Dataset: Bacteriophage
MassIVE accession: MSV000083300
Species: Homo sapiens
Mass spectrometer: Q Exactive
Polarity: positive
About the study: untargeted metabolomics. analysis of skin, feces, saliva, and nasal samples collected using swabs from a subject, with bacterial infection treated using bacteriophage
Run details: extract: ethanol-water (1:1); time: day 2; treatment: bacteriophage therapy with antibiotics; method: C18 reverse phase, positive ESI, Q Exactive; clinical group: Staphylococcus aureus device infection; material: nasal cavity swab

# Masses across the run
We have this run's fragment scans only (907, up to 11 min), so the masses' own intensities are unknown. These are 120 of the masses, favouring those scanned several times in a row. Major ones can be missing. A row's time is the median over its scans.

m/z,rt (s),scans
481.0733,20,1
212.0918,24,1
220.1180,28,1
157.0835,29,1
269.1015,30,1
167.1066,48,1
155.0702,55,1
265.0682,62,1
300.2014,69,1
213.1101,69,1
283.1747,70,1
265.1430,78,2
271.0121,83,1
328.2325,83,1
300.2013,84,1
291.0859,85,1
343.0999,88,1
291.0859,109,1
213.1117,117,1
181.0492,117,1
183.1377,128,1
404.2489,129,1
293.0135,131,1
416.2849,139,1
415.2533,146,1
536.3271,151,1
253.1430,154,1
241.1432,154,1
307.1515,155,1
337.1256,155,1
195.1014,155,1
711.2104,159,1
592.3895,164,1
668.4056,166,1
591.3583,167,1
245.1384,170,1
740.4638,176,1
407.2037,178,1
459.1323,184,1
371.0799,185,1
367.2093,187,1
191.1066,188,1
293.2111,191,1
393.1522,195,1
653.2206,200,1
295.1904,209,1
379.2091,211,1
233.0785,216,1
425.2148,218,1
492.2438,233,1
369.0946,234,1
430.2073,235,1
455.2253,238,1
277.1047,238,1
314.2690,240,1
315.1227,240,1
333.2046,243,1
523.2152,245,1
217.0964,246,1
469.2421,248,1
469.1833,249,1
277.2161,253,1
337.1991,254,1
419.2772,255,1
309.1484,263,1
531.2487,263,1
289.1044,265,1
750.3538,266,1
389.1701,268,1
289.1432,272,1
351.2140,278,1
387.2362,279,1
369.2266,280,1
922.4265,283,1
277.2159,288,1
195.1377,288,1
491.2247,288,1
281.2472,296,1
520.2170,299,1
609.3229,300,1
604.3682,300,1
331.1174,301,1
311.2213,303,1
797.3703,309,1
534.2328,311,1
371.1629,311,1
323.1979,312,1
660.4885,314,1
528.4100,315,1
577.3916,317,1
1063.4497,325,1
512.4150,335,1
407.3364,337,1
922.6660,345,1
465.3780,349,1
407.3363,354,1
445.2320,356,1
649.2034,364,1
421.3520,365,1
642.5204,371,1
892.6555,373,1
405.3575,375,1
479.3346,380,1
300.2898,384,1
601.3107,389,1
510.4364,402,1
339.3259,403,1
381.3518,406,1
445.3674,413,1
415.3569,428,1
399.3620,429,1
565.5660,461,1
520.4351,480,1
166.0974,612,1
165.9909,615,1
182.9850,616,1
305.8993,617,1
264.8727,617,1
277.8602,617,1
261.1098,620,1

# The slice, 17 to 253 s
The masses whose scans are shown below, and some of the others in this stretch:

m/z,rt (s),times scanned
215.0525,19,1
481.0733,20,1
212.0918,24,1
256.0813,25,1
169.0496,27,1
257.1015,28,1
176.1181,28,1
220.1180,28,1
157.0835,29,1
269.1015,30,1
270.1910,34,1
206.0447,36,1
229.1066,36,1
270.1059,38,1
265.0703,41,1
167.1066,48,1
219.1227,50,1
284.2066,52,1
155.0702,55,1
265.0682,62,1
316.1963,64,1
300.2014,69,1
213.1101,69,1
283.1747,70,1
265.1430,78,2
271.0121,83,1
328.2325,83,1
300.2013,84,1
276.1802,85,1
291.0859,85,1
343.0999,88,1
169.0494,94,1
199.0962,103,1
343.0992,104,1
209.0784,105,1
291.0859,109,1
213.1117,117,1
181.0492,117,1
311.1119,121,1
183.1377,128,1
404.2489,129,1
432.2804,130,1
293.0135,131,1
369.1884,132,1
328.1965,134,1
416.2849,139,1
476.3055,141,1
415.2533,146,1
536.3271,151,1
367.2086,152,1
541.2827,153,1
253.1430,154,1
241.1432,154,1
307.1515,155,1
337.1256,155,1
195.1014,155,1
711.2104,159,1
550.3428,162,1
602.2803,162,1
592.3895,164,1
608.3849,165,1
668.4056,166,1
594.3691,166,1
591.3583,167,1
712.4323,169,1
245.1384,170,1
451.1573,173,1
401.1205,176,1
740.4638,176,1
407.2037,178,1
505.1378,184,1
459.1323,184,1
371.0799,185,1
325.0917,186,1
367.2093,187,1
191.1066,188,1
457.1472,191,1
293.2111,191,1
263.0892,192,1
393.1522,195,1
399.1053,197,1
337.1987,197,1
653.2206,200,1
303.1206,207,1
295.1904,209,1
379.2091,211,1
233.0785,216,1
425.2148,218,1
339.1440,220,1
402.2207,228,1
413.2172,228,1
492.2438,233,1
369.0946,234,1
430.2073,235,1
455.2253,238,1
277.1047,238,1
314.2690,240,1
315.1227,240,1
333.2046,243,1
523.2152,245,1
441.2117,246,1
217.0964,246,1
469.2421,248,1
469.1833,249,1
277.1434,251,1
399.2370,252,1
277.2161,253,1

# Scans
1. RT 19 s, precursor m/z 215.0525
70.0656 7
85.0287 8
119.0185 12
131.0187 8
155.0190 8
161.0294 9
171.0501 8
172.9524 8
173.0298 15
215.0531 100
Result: Low-mass fragments fit 85.0287 C4H5O2+. No confident formula. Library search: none.

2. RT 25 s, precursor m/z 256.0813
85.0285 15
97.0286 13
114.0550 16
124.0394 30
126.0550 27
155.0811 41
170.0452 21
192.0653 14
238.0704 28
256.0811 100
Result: Ion formula probably C11H14NO6+.
Assigned peaks: 256.0811 C11H14NO6+ (precursor); 238.0704 C11H12NO5+ loss of H2O; 192.0653 C10H10NO3+ loss of CH2O2 + H2O; 170.0452 C7H8NO4+ loss of C4H6O2; 126.0550 C6H8NO2+ loss of C5H6O4; 124.0394 C6H6NO2+ loss of C5H8O4; 114.0550 C5H8NO2+ loss of C6H6O4; 97.0286 C5H5O2+ loss of C6H9NO4; 85.0285 C4H5O2+ loss of C7H9NO4

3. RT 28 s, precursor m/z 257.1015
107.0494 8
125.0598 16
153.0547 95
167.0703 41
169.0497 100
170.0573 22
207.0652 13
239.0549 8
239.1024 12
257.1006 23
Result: Ion formula probably C12H17O6+.
Assigned peaks: 257.1006 C12H17O6+ (precursor); 207.0652 C11H11O4+; 170.0573 C8H10O4+•; 169.0497 C8H9O4+ loss of C4H8O2; 167.0703 C9H11O3+ loss of C3H6O3; 153.0547 C8H9O3+ loss of C4H8O3; 125.0598 C7H9O2+ loss of C5H8O4; 107.0494 C7H7O+ loss of C5H10O5

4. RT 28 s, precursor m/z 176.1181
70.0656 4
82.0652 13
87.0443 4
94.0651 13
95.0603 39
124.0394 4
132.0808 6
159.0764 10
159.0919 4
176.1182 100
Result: Likely formula C10H13N3 ([M+H]+, ion C10H14N3+).
Assigned peaks: 176.1182 C10H14N3+ (precursor); 159.0919 C10H11N2+ loss of NH3; 132.0808 C9H10N+ loss of CH4N2; 95.0603 C5H7N2+ loss of C5H7N; 94.0651 C6H8N+ loss of C4H6N2; 82.0652 C5H8N+ loss of C5H6N2; 70.0656 C4H8N+ loss of C6H6N2

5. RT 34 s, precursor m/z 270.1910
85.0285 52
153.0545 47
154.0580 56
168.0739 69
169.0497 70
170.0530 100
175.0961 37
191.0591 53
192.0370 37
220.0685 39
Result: Ion formula probably C12H24N5O2+. This scan alone may not settle the call. Some main peaks are unassigned, so the spectrum may be mixed.

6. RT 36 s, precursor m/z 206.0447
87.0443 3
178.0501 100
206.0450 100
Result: Likely formula C10H7NO4 ([M+H]+, ion C10H8NO4+). This scan alone may not settle the call.
Candidates for C10H7NO4 [M+H]+, with the chance of each: xanthurenic acid, O=C(O)c1cc(O)c2cccc(O)c2n1, p=0.43; not listed, p=0.57
Assigned peaks: 206.0450 C10H8NO4+ (precursor); 178.0501 C9H8NO3+ loss of CO

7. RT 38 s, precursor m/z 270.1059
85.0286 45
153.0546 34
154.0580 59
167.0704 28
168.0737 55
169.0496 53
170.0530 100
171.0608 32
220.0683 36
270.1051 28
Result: Low-mass fragments fit 85.0286 C4H5O2+. No confident formula. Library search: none.

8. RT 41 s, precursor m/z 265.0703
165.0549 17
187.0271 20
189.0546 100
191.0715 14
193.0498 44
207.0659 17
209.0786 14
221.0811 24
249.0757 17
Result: Mass differences fit CO2 to 221.0811. Formula candidates: C13H13O6+, score 0.85. If right, neutral C13H12O6, [M+H]+. Assuming C13H13O6+: assigned product ions: 221.0811 C12H13O4+, 207.0659 C11H11O4+, 193.0498 C10H9O4+, 189.0546 C11H9O3+, 165.0549 C9H9O3+. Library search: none.

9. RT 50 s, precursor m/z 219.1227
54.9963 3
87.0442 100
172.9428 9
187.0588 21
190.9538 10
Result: Ion formula probably C10H19O5+.
Assigned peaks: 87.0442 C4H7O2+ loss of C6H12O3

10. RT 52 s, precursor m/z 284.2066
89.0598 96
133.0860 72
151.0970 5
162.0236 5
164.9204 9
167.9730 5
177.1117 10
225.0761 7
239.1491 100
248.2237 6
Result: Tentatively 3,6,9,12,15-Pentaoxaheptadecan-1-ol, CCOCCOCCOCCOCCOCCO (C12H26O6, [M+NH4]+). Class: Organooxygen compounds.
Candidates for C12H26O6 [M+NH4]+, with the chance of each: 3,6,9,12,15-Pentaoxaheptadecan-1-ol, CCOCCOCCOCCOCCOCCO, p=0.53; not listed, p=0.47
Assigned peaks: 239.1491 C10H23O6+ loss of C2H7N; 151.0970 C6H15O4+ loss of C6H15NO2; 133.0860 C6H13O3+; 89.0598 C4H9O2+

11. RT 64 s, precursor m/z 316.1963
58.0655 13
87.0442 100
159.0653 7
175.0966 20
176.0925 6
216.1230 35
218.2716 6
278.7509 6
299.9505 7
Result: Ion formula probably C12H30NO8+. This ion alone may not settle the call.
Assigned peaks: 216.1230 C10H18NO4+; 159.0653 C7H11O4+; 87.0442 C4H7O2+

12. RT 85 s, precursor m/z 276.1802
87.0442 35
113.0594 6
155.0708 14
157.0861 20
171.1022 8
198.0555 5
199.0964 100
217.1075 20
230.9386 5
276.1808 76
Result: Likely formula C13H26NO5 ([M]+, ion C13H26NO5+).
Candidates for C13H26NO5 [M]+, with the chance of each: C[N+](C)(C)CCOC(=O)CC(O)CCCCC(=O)O (in silico), p=0.13; not listed, p=0.87
Assigned peaks: 276.1808 C13H26NO5+ (precursor); 217.1075 C10H17O5+ loss of C3H9N; 199.0964 C10H15O4+; 171.1022 C9H15O3+ loss of C4H11NO2; 157.0861 C8H13O3+ loss of C5H13NO2; 113.0594 C6H9O2+ loss of C7H17NO3; 87.0442 C4H7O2+ loss of C9H19NO3

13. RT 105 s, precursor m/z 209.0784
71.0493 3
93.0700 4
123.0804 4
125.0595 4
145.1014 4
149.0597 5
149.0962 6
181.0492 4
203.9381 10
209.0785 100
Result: Reads as inorganic or metal-containing ion. This scan alone may not settle the call.

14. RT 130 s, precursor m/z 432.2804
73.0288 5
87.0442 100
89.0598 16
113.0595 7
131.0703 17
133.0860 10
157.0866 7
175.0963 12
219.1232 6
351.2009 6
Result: [M+NH4]+ of C18H38O10, probably Nonaethylene glycol, OCCOCCOCCOCCOCCOCCOCCOCCOCCO. Class: Organooxygen compounds.
Candidates for C18H38O10 [M+NH4]+, with the chance of each: Nonaethylene glycol, OCCOCCOCCOCCOCCOCCOCCOCCOCCO, p=0.79; not listed, p=0.21
Assigned peaks: 351.2009 C16H31O8+; 219.1232 C10H19O5+; 175.0963 C8H15O4+; 157.0866 C8H13O3+; 133.0860 C6H13O3+ (*CCOCCOCCO); 131.0703 C6H11O3+; 113.0595 C6H9O2+; 89.0598 C4H9O2+ (*CCOCCO); 87.0442 C4H7O2+; 73.0288 C3H5O2+

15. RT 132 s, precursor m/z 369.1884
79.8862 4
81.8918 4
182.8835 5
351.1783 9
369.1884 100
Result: Ion formula probably C17H30NaO7+. This scan alone may not settle the call.

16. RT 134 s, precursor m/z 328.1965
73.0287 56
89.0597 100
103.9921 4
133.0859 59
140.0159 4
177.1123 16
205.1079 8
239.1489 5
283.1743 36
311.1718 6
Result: [M+NH4]+ of C13H26O8, probably O=COCCOCCOCCOCCOCCOCCO. Class: Carboxylic acids and derivatives.
Candidates for C13H26O8 [M+NH4]+, with the chance of each: O=COCCOCCOCCOCCOCCOCCO, p=0.75; not listed, p=0.25
Assigned peaks: 283.1743 C12H27O7+ loss of CH3NO; 239.1489 C10H23O6+ loss of C3H7NO2; 177.1123 C8H17O4+ (*CCOCCOCCOCCO); 133.0859 C6H13O3+ (*CCOCCOCCO); 89.0597 C4H9O2+ (*CCOCCO); 73.0287 C3H5O2+

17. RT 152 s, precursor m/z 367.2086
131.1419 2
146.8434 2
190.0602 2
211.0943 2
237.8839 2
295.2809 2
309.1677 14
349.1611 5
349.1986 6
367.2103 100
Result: Ion formula probably C18H32NaO6+.
Assigned peaks: 367.2103 C18H32NaO6+ (precursor); 349.1986 C18H30NaO5+ loss of H2O; 309.1677 C15H26NaO5+ loss of C3H6O; 211.0943 C9H16NaO4+ loss of C9H16O2

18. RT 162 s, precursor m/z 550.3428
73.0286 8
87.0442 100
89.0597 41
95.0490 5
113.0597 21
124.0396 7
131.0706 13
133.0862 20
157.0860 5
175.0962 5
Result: Likely formula C23H48O13 ([M+NH4]+, ion C23H52NO13+).
Candidates for C23H48O13 [M+NH4]+, with the chance of each: COC(O)COCCOCCOCCOCCOCCOCCOCCOCCOCCOCCO, p=0.18; OCCOCCOCCOCC(COCCOCCO)(COCCOCCO)COCCOCCO, p=0.04; not listed, p=0.78
Assigned peaks: 175.0962 C8H15O4+; 157.0860 C8H13O3+; 133.0862 C6H13O3+; 131.0706 C6H11O3+; 113.0597 C6H9O2+; 95.0490 C6H7O+; 89.0597 C4H9O2+; 87.0442 C4H7O2+; 73.0286 C3H5O2+

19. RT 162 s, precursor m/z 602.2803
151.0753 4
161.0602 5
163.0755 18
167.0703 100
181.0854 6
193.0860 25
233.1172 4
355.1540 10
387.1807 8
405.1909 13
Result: [M+NH4]+ of C28H40O13; a weak lead is COc1cc(CC(CO)C(COC2OC(CO)C(O)C(O)C2O)Cc2cc(OC)c(O)c(OC)c2)cc(OC)c1O or something close to it. Class: Lignan glycosides.
Candidates for C28H40O13 [M+NH4]+, with the chance of each: COc1cc(CC(CO)C(COC2OC(CO)C(O)C(O)C2O)Cc2cc(OC)c(O)c(OC)c2)cc(OC)c1O, p=0.23; COCC(Cc1cc(OC)c(O)c(OC)c1)C(COC1OC(CO)C(O)C(O)C1O)Cc1cc(O)c(O)c(OC)c1, p=0.04; COc1cc(CC(CO)C(CO)Cc2cc(OC)c(OC3OC(CO)C(O)C(O)C3O)c(OC)c2)cc(OC)c1O, p=0.03; not listed, p=0.70
Assigned peaks: 405.1909 C22H29O7+ loss of C6H15NO6; 233.1172 C14H17O3+; 193.0860 C11H13O3+; 181.0854 C10H13O3+; 167.0703 C9H11O3+; 163.0755 C10H11O2+; 161.0602 C10H9O2+; 151.0753 C9H11O2+

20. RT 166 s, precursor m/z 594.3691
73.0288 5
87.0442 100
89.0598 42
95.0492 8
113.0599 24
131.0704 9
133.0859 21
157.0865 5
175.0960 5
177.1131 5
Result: Likely formula C25H52O14 ([M+NH4]+, ion C25H56NO14+).
Candidates for C25H52O14 [M+NH4]+, with the chance of each: COC(O)COCCOCCOCCOCCOCCOCCOCCOCCOCCOCCOCCO, p=0.16; OCCOCCOCCOCCOCCOCCOCCOCC(O)COCCOCCOCCOCCO (in silico), p=0.03; not listed, p=0.81
Assigned peaks: 175.0960 C8H15O4+; 157.0865 C8H13O3+; 133.0859 C6H13O3+; 131.0704 C6H11O3+; 113.0599 C6H9O2+; 95.0492 C6H7O+; 89.0598 C4H9O2+; 87.0442 C4H7O2+; 73.0288 C3H5O2+

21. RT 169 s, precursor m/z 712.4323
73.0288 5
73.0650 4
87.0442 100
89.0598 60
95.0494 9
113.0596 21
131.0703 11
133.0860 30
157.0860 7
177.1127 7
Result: Low-mass fragments fit 157.0860 C8H13O3+, 133.0860 C6H13O3+, 131.0703 C6H11O3+, 113.0596 C6H9O2+, 95.0494 C6H7O+, 89.0598 C4H9O2+, 87.0442 C4H7O2+. No confident formula. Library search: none.

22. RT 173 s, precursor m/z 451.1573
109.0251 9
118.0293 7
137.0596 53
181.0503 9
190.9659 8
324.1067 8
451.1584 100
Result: Ion formula probably C20H28NaO10+. This scan alone may not settle the call.
Assigned peaks: 451.1584 C20H28NaO10+ (precursor); 181.0503 C9H9O4+; 137.0596 C8H9O2+; 109.0251 C4H6NaO2+

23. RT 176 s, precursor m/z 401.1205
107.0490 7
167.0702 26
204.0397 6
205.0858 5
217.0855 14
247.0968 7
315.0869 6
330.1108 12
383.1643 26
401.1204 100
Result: Likely formula C19H22O8 ([M+Na]+, ion C19H22NaO8+).
Assigned peaks: 401.1204 C19H22NaO8+ (precursor); 330.1108 C18H18O6+•; 315.0869 C17H15O6+; 247.0968 C14H15O4+ loss of C5H7NaO4; 217.0855 C13H13O3+ loss of C6H9NaO5; 205.0858 C12H13O3+ loss of C7H9NaO5; 204.0397 C9H9NaO4+•; 167.0702 C9H11O3+; 107.0490 C7H7O+

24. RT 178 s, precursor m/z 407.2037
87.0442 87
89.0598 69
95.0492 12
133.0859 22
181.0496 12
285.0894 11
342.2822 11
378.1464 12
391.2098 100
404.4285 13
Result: Ion formula probably C20H32NaO7+. This scan alone may not settle the call.
Assigned peaks: 181.0496 C9H9O4+; 133.0859 C6H13O3+; 95.0492 C6H7O+; 89.0598 C4H9O2+; 87.0442 C4H7O2+

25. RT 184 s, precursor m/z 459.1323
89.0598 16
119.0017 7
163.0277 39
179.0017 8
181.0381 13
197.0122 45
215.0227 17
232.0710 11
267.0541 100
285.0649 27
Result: Low-mass fragments fit 89.0598 C4H9O2+. No confident formula. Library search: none.

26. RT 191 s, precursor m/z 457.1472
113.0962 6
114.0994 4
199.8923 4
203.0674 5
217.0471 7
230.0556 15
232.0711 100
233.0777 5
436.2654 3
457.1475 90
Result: Likely formula C22H26O9 ([M+Na]+, ion C22H26NaO9+).
Candidates for C22H26O9 [M+Na]+, with the chance of each: COc1cc(C(=O)C(CO)Oc2c(OC)cc(C=CCO)cc2OC)cc(OC)c1O (in silico), p=0.12; COc1cc(C(O)C(CO)Oc2c(OC)cc(C=CCO)cc2OC)cc2c1OCO2 (in silico), p=0.05; not listed, p=0.83
Assigned peaks: 457.1475 C22H26NaO9+ (precursor); 233.0777 C11H14NaO4+; 232.0711 C11H13NaO4+•; 230.0556 C11H11NaO4+•; 217.0471 C10H10NaO4+; 203.0674 C10H12NaO3+; 113.0962 C7H13O+

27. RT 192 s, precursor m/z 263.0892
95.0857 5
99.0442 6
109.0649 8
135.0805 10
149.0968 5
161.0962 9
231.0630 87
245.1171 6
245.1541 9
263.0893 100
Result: Likely formula C12H16O5 ([M+Na]+, ion C12H16NaO5+).
Assigned peaks: 263.0893 C12H16NaO5+ (precursor); 231.0630 C11H12NaO4+ loss of CH4O; 161.0962 C11H13O+ loss of CH3NaO4; 149.0968 C10H13O+ loss of C2H3NaO4; 135.0805 C9H11O+ loss of C3H5NaO4; 109.0649 C7H9O+ loss of C5H7NaO4; 99.0442 C5H7O2+ loss of C7H9NaO3; 95.0857 C7H11+ loss of C5H5NaO5

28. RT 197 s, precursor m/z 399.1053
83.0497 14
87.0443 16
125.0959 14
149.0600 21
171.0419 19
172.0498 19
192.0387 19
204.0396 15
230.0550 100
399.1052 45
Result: Ion formula probably C19H20NaO8+. This scan alone may not settle the call.
Assigned peaks: 399.1052 C19H20NaO8+ (precursor); 230.0550 C11H11NaO4+•; 204.0396 C9H9NaO4+•; 192.0387 C8H9NaO4+•; 172.0498 C9H9NaO2+•; 171.0419 C9H8NaO2+; 149.0600 C9H9O2+; 125.0959 C8H13O+; 87.0443 C4H7O2+; 83.0497 C5H7O+

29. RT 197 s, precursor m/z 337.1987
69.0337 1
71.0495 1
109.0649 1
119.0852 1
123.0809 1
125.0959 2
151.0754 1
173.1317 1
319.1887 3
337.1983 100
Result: Mass differences fit H2O to 319.1887. Low-mass fragments fit 125.0959 C8H13O+, 123.0809 C8H11O+, 119.0852 C9H11+, 109.0649 C7H9O+, 71.0495 C4H7O+, 69.0337 C4H5O+. Formula candidates: C17H30NaO5+, score 0.15. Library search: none.

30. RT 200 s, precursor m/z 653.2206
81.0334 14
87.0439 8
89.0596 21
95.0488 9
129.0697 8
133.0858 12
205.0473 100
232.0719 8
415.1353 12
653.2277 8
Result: Low-mass fragments fit 133.0858 C6H13O3+, 129.0697 C10H9+, 95.0488 C6H7O+, 89.0596 C4H9O2+, 87.0439 C4H7O2+, 81.0334 C5H5O+. Formula candidates: C32H38NaO13+, score 0.22. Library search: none.

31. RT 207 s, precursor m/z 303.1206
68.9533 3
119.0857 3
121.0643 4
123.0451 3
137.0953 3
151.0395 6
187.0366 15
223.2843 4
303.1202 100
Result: Ion formula probably C15H20NaO5+.
Candidates for C15H20O5 [M+Na]+, with the chance of each: CC(C)(O)CC(=O)CC(C)(O)c1ccc(C(=O)O)cc1, p=0.12; not listed, p=0.88
Assigned peaks: 303.1202 C15H20NaO5+ (precursor); 187.0366 C9H8NaO3+ loss of C6H12O2; 151.0395 C8H7O3+ loss of C7H13NaO2; 137.0953 C9H13O+ loss of C6H7NaO4; 121.0643 C8H9O+ loss of C7H11NaO4; 119.0857 C9H11+ loss of C6H9NaO5

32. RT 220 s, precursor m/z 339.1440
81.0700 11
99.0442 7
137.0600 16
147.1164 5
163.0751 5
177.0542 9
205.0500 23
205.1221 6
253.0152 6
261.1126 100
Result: Likely formula C17H22O7 ([M+H]+, ion C17H23O7+).
Assigned peaks: 261.1126 C15H17O4+ loss of C2H6O3; 205.1221 C13H17O2+ loss of C4H6O5; 205.0500 C11H9O4+ loss of C6H14O3; 177.0542 C10H9O3+ loss of C7H14O4; 163.0751 C10H11O2+ loss of C7H12O5; 147.1164 C11H15+ loss of C6H8O7; 137.0600 C8H9O2+; 99.0442 C5H7O2+; 81.0700 C6H9+

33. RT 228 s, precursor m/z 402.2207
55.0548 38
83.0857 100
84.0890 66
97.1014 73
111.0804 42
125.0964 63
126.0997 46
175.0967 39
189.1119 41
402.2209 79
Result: Low-mass fragments fit 125.0964 C8H13O+, 111.0804 C7H11O+, 97.1014 C7H13+, 83.0857 C6H11+. No confident formula. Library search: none.

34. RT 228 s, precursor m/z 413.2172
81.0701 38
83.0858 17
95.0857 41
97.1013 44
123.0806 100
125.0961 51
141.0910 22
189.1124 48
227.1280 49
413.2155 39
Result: Formula candidates: C21H33O8+, score 0.84. If right, neutral C21H32O8, [M+H]+. Assuming C21H33O8+: fragment formulas: 227.1280 C12H19O4+, 189.1124 C9H17O4+, 141.0910 C8H13O2+, 125.0961 C8H13O+, 123.0806 C8H11O+, 97.1013 C7H13+, 95.0857 C7H11+, 83.0858 C6H11+, 81.0701 C6H9+. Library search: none.

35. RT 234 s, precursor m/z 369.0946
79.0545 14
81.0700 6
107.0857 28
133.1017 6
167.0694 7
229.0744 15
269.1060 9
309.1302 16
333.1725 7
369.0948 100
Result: Low-mass fragments fit 133.1017 C10H13+, 107.0857 C8H11+, 81.0700 C6H9+, 79.0545 C6H7+. No confident formula. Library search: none.

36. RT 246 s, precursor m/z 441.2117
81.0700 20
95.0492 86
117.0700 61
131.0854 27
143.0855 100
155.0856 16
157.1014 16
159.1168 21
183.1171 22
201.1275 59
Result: Likely formula C22H32O9 ([M+H]+, ion C22H33O9+).
Assigned peaks: 201.1275 C14H17O+; 183.1171 C14H15+; 159.1168 C12H15+; 157.1014 C12H13+; 155.0856 C12H11+; 143.0855 C11H11+; 131.0854 C10H11+; 117.0700 C9H9+; 95.0492 C6H7O+; 81.0700 C6H9+

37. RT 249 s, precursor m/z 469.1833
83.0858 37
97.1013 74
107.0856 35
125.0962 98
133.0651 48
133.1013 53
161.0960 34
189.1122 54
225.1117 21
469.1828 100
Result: Low-mass fragments fit 133.1013 C10H13+, 125.0962 C8H13O+, 107.0856 C8H11+, 97.1013 C7H13+, 83.0858 C6H11+. Formula candidates: C19H34O11P+, score 0.44; C24H30NaO8+, score 0.12. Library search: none.

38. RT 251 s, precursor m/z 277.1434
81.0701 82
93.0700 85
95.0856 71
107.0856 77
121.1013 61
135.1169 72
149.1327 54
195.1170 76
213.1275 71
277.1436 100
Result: Ion formula probably C16H21O4+.
Assigned peaks: 277.1436 C16H21O4+ (precursor); 213.1275 C15H17O+ loss of CH2O2 + H2O; 195.1170 C15H15+; 149.1327 C11H17+ loss of C5H4O4; 135.1169 C10H15+ loss of C6H6O4; 121.1013 C9H13+ loss of C7H8O4; 107.0856 C8H11+ loss of C8H10O4; 95.0856 C7H11+ loss of C9H10O4; 93.0700 C7H9+ loss of C9H12O4; 81.0701 C6H9+ loss of C10H12O4

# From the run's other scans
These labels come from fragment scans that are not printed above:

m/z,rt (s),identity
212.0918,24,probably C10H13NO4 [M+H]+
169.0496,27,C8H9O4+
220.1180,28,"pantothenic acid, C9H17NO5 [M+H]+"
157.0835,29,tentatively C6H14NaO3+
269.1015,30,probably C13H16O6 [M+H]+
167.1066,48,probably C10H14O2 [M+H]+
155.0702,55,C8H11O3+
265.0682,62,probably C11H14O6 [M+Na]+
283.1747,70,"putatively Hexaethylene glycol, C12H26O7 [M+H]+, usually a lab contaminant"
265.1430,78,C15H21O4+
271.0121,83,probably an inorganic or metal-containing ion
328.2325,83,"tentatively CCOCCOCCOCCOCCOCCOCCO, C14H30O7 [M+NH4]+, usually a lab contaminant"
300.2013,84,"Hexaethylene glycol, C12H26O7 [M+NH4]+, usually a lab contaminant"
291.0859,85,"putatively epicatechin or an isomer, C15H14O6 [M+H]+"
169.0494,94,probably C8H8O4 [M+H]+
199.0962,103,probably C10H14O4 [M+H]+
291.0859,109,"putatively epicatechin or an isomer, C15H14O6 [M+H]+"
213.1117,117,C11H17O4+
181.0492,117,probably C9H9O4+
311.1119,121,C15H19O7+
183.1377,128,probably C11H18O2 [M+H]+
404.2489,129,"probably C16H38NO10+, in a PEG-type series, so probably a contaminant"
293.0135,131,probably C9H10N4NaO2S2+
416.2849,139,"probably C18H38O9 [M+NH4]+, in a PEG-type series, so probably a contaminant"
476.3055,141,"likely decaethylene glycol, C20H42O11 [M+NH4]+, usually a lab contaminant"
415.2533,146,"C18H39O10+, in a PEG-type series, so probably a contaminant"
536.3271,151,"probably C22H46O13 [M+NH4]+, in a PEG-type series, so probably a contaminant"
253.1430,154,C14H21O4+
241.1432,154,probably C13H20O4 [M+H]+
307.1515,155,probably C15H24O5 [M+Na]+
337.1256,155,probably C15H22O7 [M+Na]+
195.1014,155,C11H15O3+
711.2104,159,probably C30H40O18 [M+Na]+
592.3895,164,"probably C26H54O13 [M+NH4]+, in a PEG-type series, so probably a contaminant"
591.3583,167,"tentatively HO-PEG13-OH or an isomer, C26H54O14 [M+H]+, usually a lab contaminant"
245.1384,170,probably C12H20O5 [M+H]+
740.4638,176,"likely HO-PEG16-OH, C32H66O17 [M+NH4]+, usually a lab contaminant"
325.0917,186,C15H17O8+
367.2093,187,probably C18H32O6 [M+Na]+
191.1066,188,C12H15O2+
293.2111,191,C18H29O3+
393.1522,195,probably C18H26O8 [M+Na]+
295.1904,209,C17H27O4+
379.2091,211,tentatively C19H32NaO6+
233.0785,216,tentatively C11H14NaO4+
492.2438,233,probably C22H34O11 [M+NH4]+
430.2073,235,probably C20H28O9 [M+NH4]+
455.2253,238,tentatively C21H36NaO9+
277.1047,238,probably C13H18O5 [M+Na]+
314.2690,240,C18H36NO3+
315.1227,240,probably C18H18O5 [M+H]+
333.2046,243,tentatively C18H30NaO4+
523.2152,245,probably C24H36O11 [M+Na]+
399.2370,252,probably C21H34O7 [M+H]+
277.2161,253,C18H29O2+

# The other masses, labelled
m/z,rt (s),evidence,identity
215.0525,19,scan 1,unknown
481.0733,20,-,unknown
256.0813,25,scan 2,tentatively C11H14NO6+
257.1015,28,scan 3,tentatively C12H17O6+
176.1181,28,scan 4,probably C10H13N3 [M+H]+
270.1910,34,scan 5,tentatively C12H24N5O2+ (the spectrum may be mixed)
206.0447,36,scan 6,probably C10H7NO4 [M+H]+
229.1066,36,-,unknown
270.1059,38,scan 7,unknown
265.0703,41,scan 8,unknown
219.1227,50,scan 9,tentatively C10H19O5+
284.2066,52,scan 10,"tentatively 3,6,9,12,15-Pentaoxaheptadecan-1-ol, C12H26O6 [M+NH4]+, usually a lab contaminant"
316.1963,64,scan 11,tentatively C12H30NO8+
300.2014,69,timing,"probably [M+NH4]+ of the molecule that gives 283.1747 (putatively Hexaethylene glycol), usually a lab contaminant"
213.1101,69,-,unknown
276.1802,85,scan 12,probably C13H26NO5 [M]+
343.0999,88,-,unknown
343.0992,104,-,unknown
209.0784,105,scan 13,probably an inorganic or metal-containing ion
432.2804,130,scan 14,"likely Nonaethylene glycol, C18H38O10 [M+NH4]+, usually a lab contaminant"
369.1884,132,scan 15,tentatively C17H30NaO7+
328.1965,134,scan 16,"likely O=COCCOCCOCCOCCOCCOCCO, C13H26O8 [M+NH4]+, usually a lab contaminant"
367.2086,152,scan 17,tentatively C18H32NaO6+
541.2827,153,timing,"probably [M+Na]+ of the molecule that gives 536.3271 (C22H46O13), in a PEG-type series, so probably a contaminant"
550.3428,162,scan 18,"probably C23H48O13 [M+NH4]+, in a PEG-type series, so probably a contaminant"
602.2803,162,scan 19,"tentatively COc1cc(CC(CO)C(COC2OC(CO)C(O)C(O)C2O)Cc2cc(OC)c(O)c(OC)c2)cc(OC)c1O or an isomer, C28H40O13 [M+NH4]+"
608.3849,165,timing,"probably [M+NH4]+ of the molecule that gives 591.3583 (tentatively HO-PEG13-OH or an isomer), usually a lab contaminant"
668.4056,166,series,"likely an ethoxylated polymer, one of a series with steps of C2H4O"
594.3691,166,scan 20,"probably C25H52O14 [M+NH4]+, in a PEG-type series, so probably a contaminant"
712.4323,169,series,"likely an ethoxylated polymer, one of a series with steps of C2H4O"
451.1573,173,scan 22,tentatively C20H28NaO10+
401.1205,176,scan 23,probably C19H22O8 [M+Na]+
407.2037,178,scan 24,tentatively C20H32NaO7+
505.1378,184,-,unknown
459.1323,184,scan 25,unknown
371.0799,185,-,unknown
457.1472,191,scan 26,probably C22H26O9 [M+Na]+
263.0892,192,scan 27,probably C12H16O5 [M+Na]+
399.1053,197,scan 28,tentatively C19H20NaO8+
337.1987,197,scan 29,unknown
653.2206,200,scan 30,unknown
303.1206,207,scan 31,tentatively C15H20NaO5+
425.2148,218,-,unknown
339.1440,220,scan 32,probably C17H22O7 [M+H]+
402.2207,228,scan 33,unknown
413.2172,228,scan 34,unknown
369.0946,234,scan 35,unknown
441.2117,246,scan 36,probably C22H32O9 [M+H]+
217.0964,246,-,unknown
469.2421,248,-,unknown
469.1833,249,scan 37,unknown
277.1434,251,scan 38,tentatively C16H21O4+

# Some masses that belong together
- At 70 s, 2 masses probably come from one molecule, putatively Hexaethylene glycol (C12H26O7), usually a lab contaminant: 283.1747 [M+H]+ and 300.2014 [M+NH4]+.
- At 151 s, 2 masses probably come from one molecule, C22H46O13, in a PEG-type series, so probably a contaminant: 536.3271 [M+NH4]+ and 541.2827 [M+Na]+.
- At 167 s, 2 masses probably come from one molecule, tentatively HO-PEG13-OH or an isomer (C26H54O14), usually a lab contaminant: 591.3583 [M+H]+ and 608.3849 [M+NH4]+.